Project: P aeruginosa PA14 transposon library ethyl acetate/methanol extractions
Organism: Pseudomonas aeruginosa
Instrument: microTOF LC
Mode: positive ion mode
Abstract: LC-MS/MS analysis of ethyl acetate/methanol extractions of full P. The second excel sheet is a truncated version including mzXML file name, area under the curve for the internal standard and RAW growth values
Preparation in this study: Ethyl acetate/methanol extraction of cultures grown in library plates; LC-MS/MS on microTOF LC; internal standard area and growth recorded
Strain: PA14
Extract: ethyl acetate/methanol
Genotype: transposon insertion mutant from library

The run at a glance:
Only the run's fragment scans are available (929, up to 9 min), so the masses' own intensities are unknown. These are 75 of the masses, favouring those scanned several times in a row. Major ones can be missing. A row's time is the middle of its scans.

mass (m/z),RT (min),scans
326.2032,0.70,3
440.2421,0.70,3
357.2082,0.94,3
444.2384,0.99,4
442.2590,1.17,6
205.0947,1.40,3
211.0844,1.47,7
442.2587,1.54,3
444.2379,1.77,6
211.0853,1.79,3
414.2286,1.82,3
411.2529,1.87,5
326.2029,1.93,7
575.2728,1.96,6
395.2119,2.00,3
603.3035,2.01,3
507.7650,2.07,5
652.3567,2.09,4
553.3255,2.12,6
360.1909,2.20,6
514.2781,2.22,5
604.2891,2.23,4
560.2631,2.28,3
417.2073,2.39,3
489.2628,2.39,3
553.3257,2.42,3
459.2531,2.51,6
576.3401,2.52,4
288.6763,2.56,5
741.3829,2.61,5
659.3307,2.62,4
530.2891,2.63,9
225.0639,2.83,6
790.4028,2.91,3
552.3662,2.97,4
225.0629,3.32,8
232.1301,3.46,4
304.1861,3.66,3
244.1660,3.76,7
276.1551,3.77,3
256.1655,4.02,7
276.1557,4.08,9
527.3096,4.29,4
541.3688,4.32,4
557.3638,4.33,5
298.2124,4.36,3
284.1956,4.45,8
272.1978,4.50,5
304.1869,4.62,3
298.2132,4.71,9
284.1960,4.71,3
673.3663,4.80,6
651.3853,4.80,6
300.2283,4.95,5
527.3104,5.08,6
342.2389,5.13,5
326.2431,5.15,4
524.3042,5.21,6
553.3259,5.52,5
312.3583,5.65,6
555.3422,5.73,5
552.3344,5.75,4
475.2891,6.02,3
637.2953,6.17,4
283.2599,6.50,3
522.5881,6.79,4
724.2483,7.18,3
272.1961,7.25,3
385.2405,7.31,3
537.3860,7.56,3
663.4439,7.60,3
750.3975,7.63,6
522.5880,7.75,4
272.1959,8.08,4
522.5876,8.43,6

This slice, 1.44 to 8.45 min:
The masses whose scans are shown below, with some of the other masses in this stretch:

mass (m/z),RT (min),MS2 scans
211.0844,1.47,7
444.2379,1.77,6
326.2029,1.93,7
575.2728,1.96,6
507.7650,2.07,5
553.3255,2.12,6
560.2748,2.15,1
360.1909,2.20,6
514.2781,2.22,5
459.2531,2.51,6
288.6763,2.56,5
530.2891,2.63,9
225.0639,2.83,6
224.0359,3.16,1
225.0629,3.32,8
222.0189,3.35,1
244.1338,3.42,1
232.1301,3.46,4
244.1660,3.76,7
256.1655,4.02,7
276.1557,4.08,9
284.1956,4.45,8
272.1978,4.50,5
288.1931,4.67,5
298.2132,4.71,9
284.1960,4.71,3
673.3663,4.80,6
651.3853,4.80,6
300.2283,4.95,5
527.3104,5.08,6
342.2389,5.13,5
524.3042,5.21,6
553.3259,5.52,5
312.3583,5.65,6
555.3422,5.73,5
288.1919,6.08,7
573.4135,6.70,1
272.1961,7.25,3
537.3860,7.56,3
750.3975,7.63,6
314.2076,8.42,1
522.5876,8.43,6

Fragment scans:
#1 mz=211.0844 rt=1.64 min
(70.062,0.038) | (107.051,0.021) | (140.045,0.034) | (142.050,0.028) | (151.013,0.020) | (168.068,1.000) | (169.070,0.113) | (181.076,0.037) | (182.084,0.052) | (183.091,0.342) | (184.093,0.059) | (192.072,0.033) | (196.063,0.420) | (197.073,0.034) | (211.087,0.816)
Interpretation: [M+H]+ of C13H10N2O, probably Pyocyanin, C[n+]1c2ccccc2nc2c([O-])cccc21. Estimated probability 0.89.
Chance of each structure for C13H10N2O [M+H]+:
- Pyocyanin, C[n+]1c2ccccc2nc2c([O-])cccc21, p=89%
- not listed, p=11%
Assigned peaks:
- m/z 183.091 C12H11N2+ (CO lost)
- m/z 211.087 C13H11N2O+ precursor

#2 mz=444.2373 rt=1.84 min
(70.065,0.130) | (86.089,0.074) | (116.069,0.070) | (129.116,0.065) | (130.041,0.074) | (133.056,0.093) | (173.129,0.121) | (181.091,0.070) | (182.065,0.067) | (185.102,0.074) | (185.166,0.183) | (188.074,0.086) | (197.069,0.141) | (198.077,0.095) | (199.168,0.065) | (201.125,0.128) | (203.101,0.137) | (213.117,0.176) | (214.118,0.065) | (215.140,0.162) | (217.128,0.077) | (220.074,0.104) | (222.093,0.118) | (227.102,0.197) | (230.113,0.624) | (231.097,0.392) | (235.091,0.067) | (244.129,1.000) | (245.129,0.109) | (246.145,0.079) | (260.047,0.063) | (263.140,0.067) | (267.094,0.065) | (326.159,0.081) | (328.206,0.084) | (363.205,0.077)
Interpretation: Tentative composition C25H34NO6+. The call may need more than this one scan. Estimated probability 0.70.
Assigned peaks:
- m/z 182.065 C5H12NO6+
- m/z 198.077 C9H12NO4+
- m/z 199.168 C12H23O2+
- m/z 201.125 C14H17O+
- m/z 220.074 C15H10NO+
- m/z 222.093 C15H12NO+
- m/z 326.159 C16H24NO6+ (C9H10 lost)
- m/z 328.206 C24H26N+

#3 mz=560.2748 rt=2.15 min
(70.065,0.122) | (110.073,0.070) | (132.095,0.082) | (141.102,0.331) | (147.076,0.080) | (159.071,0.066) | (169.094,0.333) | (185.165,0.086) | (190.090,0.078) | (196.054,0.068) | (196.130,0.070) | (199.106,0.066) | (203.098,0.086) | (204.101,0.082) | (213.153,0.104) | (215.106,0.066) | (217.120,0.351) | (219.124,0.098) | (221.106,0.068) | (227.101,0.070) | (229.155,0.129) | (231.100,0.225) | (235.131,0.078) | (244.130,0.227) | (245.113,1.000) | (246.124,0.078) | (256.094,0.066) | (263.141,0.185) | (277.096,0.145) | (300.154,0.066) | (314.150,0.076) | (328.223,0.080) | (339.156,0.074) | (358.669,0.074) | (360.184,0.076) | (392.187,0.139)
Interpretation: [M+H]+ of C27H37N5O8; a weak lead is CC(N)C(=O)N1CCCC1C(=O)NC(Cc1ccccc1)C(=O)N1CCCC1C(=O)NC(CCC(=O)O)C(=O)O or something close to it. A better scan would help confirm this. Estimated probability 0.65.
Assigned peaks:
- m/z 70.065 C4H8N+
- m/z 141.102 C7H13N2O+
- m/z 147.076 C5H11N2O3+
- m/z 185.165 C10H21N2O+
- m/z 196.054 C4H10N3O6+
- m/z 196.130 C6H18N3O4+
- m/z 204.101 C12H14NO2+
- m/z 215.106 C14H15O2+
- m/z 229.155 C11H21N2O3+
- m/z 231.100 C14H15O3+
- m/z 245.113 C10H17N2O5+
- m/z 246.124 C13H16N3O2+
- m/z 277.096 C17H13N2O2+
- m/z 314.150 C17H20N3O3+
- m/z 392.187 C24H26NO4+ (C3H12N4O4 lost)

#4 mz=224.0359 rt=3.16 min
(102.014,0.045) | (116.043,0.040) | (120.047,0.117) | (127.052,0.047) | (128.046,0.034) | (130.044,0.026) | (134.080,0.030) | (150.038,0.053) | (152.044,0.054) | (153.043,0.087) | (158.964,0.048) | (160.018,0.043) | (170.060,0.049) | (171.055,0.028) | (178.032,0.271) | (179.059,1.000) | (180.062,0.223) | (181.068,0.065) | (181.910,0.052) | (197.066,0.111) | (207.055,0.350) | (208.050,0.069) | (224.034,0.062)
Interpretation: [M+H]+ of C10H9NO3S, probably Dihydroaeruginoic acid, O=C(O)C1CSC(c2ccccc2O)=N1. Estimated probability 0.77.
Chance of each structure for C10H9NO3S [M+H]+:
- Dihydroaeruginoic acid, O=C(O)C1CSC(c2ccccc2O)=N1, p=77%
- not listed, p=23%
Assigned peaks:
- m/z 127.052 C10H7+ (H3NO3S lost)
- m/z 150.038 C8H8NS+ (C2H2O3 lost)
- m/z 178.032 C9H8NOS+ (CH2O2 lost)

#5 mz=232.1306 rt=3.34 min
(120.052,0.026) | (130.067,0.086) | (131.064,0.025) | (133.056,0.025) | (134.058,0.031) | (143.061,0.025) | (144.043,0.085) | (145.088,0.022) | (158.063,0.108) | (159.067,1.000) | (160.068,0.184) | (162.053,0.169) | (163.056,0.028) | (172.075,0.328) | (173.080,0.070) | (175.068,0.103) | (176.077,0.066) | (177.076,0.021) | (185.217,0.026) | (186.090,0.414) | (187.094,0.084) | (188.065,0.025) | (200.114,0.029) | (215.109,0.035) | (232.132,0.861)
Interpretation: [M+H]+ of C14H17NO2; best candidate, uncertain: 1-hydroxy-2-pentylquinolin-4-one, CCCCCc1cc(=O)c2ccccc2n1O. Estimated probability 0.58.
Chance of each structure for C14H17NO2 [M+H]+:
- 1-hydroxy-2-pentylquinolin-4-one, CCCCCc1cc(=O)c2ccccc2n1O, p=58%
- not listed, p=42%
Assigned peaks:
- m/z 144.043 C9H6NO+ (C5H12O lost)
- m/z 162.053 C9H8NO2+ (C5H10 lost)
- m/z 172.075 C11H10NO+ (C3H8O lost)
- m/z 186.090 C12H12NO+ (C2H6O lost)
- m/z 232.132 C14H18NO2+ precursor

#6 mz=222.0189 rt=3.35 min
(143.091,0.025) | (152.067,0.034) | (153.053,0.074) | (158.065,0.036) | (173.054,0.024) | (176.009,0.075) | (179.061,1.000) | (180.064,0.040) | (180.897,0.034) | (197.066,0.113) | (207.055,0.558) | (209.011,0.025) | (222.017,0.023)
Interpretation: Likely metal adduct ion. Estimated probability 0.72.

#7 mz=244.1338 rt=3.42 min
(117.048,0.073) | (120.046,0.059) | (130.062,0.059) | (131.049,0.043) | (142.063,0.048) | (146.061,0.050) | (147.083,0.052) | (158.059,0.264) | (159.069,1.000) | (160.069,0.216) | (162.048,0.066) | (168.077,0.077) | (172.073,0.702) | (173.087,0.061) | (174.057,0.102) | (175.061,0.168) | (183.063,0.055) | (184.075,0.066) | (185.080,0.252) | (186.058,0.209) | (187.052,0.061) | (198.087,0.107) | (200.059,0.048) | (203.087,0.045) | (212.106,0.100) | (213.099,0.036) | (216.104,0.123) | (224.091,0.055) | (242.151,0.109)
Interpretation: Tentative composition C15H18NO2+. A better scan would help confirm this.

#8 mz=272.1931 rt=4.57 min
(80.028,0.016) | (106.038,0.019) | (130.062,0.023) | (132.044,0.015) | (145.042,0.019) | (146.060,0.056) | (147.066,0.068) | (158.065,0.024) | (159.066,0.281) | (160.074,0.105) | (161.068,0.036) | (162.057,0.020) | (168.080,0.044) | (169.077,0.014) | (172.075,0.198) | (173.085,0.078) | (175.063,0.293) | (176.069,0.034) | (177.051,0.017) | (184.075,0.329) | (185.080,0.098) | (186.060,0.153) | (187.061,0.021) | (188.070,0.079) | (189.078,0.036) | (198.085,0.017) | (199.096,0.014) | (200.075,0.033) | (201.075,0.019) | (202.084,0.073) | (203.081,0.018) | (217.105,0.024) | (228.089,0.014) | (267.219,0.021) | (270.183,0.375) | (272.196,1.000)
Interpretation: Probably not a sample metabolite as such: magnesium adduct ion, MgC13H27N3Na+. Estimated probability 0.73.

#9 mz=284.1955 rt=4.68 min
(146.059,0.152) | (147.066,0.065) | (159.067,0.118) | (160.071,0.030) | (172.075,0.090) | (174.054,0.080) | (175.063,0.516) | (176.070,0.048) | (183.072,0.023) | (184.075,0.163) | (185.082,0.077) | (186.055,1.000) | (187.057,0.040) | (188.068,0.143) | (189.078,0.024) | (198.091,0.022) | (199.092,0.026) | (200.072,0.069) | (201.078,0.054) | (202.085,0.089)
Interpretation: Probably not a sample metabolite as such: calcium adduct ion, CaC13H30N3O+. Estimated probability 0.91.

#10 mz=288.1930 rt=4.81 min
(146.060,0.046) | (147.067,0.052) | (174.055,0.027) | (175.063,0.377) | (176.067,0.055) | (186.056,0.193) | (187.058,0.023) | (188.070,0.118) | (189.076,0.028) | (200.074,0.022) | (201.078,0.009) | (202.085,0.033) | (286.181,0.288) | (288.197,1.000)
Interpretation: Tentative composition C18H26NO2+. Estimated probability 0.80.
Assigned peaks:
- m/z 146.060 C9H8NO+ (C9H18O lost)
- m/z 174.055 C10H8NO2+ (C8H18 lost)
- m/z 188.070 C11H10NO2+ (C7H16 lost)
- m/z 202.085 C12H12NO2+ (C6H14 lost)
- m/z 288.197 C18H26NO2+ precursor

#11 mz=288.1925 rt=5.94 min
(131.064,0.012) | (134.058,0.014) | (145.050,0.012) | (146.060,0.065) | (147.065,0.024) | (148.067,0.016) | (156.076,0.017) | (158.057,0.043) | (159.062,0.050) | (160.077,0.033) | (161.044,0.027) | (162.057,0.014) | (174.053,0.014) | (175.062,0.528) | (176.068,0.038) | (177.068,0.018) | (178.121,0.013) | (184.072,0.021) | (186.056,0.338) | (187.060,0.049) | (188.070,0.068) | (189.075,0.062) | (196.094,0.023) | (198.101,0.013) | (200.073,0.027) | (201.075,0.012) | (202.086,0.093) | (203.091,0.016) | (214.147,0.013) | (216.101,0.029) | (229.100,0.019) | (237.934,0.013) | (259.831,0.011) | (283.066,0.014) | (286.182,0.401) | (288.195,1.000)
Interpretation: Ion formula C18H26NO2+; adduct and structure open.

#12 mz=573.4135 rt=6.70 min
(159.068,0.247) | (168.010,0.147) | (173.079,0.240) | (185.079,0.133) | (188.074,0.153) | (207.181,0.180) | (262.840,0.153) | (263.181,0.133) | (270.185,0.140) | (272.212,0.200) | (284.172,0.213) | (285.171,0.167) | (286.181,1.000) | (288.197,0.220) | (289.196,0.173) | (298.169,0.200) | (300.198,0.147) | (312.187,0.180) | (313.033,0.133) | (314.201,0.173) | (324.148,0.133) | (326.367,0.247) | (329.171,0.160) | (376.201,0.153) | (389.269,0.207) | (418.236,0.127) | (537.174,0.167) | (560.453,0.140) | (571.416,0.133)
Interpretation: Tentative composition C33H58NaO6+. Another ion of the same compound would help confirm this.

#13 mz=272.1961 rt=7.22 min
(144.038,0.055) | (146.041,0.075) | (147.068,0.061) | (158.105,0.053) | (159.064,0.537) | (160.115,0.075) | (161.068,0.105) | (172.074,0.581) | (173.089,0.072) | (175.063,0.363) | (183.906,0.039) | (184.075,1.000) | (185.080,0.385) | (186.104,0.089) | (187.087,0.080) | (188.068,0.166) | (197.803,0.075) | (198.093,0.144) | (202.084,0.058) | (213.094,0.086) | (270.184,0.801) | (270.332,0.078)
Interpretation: Probably not a sample metabolite as such: magnesium adduct ion, MgC13H27N3Na+. A better scan would help confirm this. Estimated probability 0.64.

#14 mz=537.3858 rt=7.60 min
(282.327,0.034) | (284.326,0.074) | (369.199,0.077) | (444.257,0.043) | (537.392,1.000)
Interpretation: [M+H]+ of C35H53O2P; best candidate, uncertain: COc1ccc(OC)c(P(C2CCCCC2)C2CCCCC2)c1-c1c(C(C)C)cc(C(C)C)cc1C(C)C.

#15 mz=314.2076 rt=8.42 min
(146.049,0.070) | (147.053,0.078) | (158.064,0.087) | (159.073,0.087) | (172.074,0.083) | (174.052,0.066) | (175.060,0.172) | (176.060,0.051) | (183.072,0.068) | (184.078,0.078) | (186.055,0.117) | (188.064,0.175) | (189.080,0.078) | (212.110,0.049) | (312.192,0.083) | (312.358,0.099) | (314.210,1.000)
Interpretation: Tentative composition C15H28N3O4+. The call may need more than this one scan.

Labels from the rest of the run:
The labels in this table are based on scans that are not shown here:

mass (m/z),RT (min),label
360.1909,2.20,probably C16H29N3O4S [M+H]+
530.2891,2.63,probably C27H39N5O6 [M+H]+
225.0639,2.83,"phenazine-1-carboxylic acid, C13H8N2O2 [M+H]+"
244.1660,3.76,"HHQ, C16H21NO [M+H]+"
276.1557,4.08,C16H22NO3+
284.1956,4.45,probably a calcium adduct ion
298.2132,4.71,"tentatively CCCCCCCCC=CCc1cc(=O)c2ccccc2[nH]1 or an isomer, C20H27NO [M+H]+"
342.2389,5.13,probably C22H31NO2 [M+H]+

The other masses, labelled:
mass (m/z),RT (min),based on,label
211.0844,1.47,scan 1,"likely Pyocyanin, C13H10N2O [M+H]+"
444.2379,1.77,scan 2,tentatively C25H34NO6+
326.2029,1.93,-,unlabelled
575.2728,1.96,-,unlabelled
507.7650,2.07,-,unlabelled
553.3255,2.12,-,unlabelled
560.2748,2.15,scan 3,"tentatively CC(N)C(=O)N1CCCC1C(=O)NC(Cc1ccccc1)C(=O)N1CCCC1C(=O)NC(CCC(=O)O)C(=O)O or an isomer, C27H37N5O8 [M+H]+"
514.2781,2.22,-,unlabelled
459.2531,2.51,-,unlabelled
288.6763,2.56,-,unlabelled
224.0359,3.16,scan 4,"likely Dihydroaeruginoic acid, C10H9NO3S [M+H]+"
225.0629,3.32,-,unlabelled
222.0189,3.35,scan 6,probably a metal adduct ion
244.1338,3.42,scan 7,tentatively C15H18NO2+
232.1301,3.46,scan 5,"tentatively 1-hydroxy-2-pentylquinolin-4-one, C14H17NO2 [M+H]+"
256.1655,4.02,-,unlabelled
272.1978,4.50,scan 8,probably a magnesium adduct ion
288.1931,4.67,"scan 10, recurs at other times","tentatively C18H26NO2+ (perhaps background, or a peak's tail)"
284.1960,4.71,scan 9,probably a calcium adduct ion
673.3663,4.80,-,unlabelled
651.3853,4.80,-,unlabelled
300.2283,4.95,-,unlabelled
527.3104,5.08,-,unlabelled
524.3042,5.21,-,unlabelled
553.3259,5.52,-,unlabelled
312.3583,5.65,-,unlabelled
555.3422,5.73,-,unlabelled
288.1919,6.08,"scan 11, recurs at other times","probably C18H26NO2+ (perhaps background, or a peak's tail)"
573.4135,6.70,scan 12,tentatively C33H58NaO6+
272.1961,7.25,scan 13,probably a magnesium adduct ion
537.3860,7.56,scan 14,"tentatively COc1ccc(OC)c(P(C2CCCCC2)C2CCCCC2)c1-c1c(C(C)C)cc(C(C)C)cc1C(C)C, C35H53O2P [M+H]+"
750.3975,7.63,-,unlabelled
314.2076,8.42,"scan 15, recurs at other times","tentatively C15H28N3O4+ (perhaps background, or a peak's tail)"
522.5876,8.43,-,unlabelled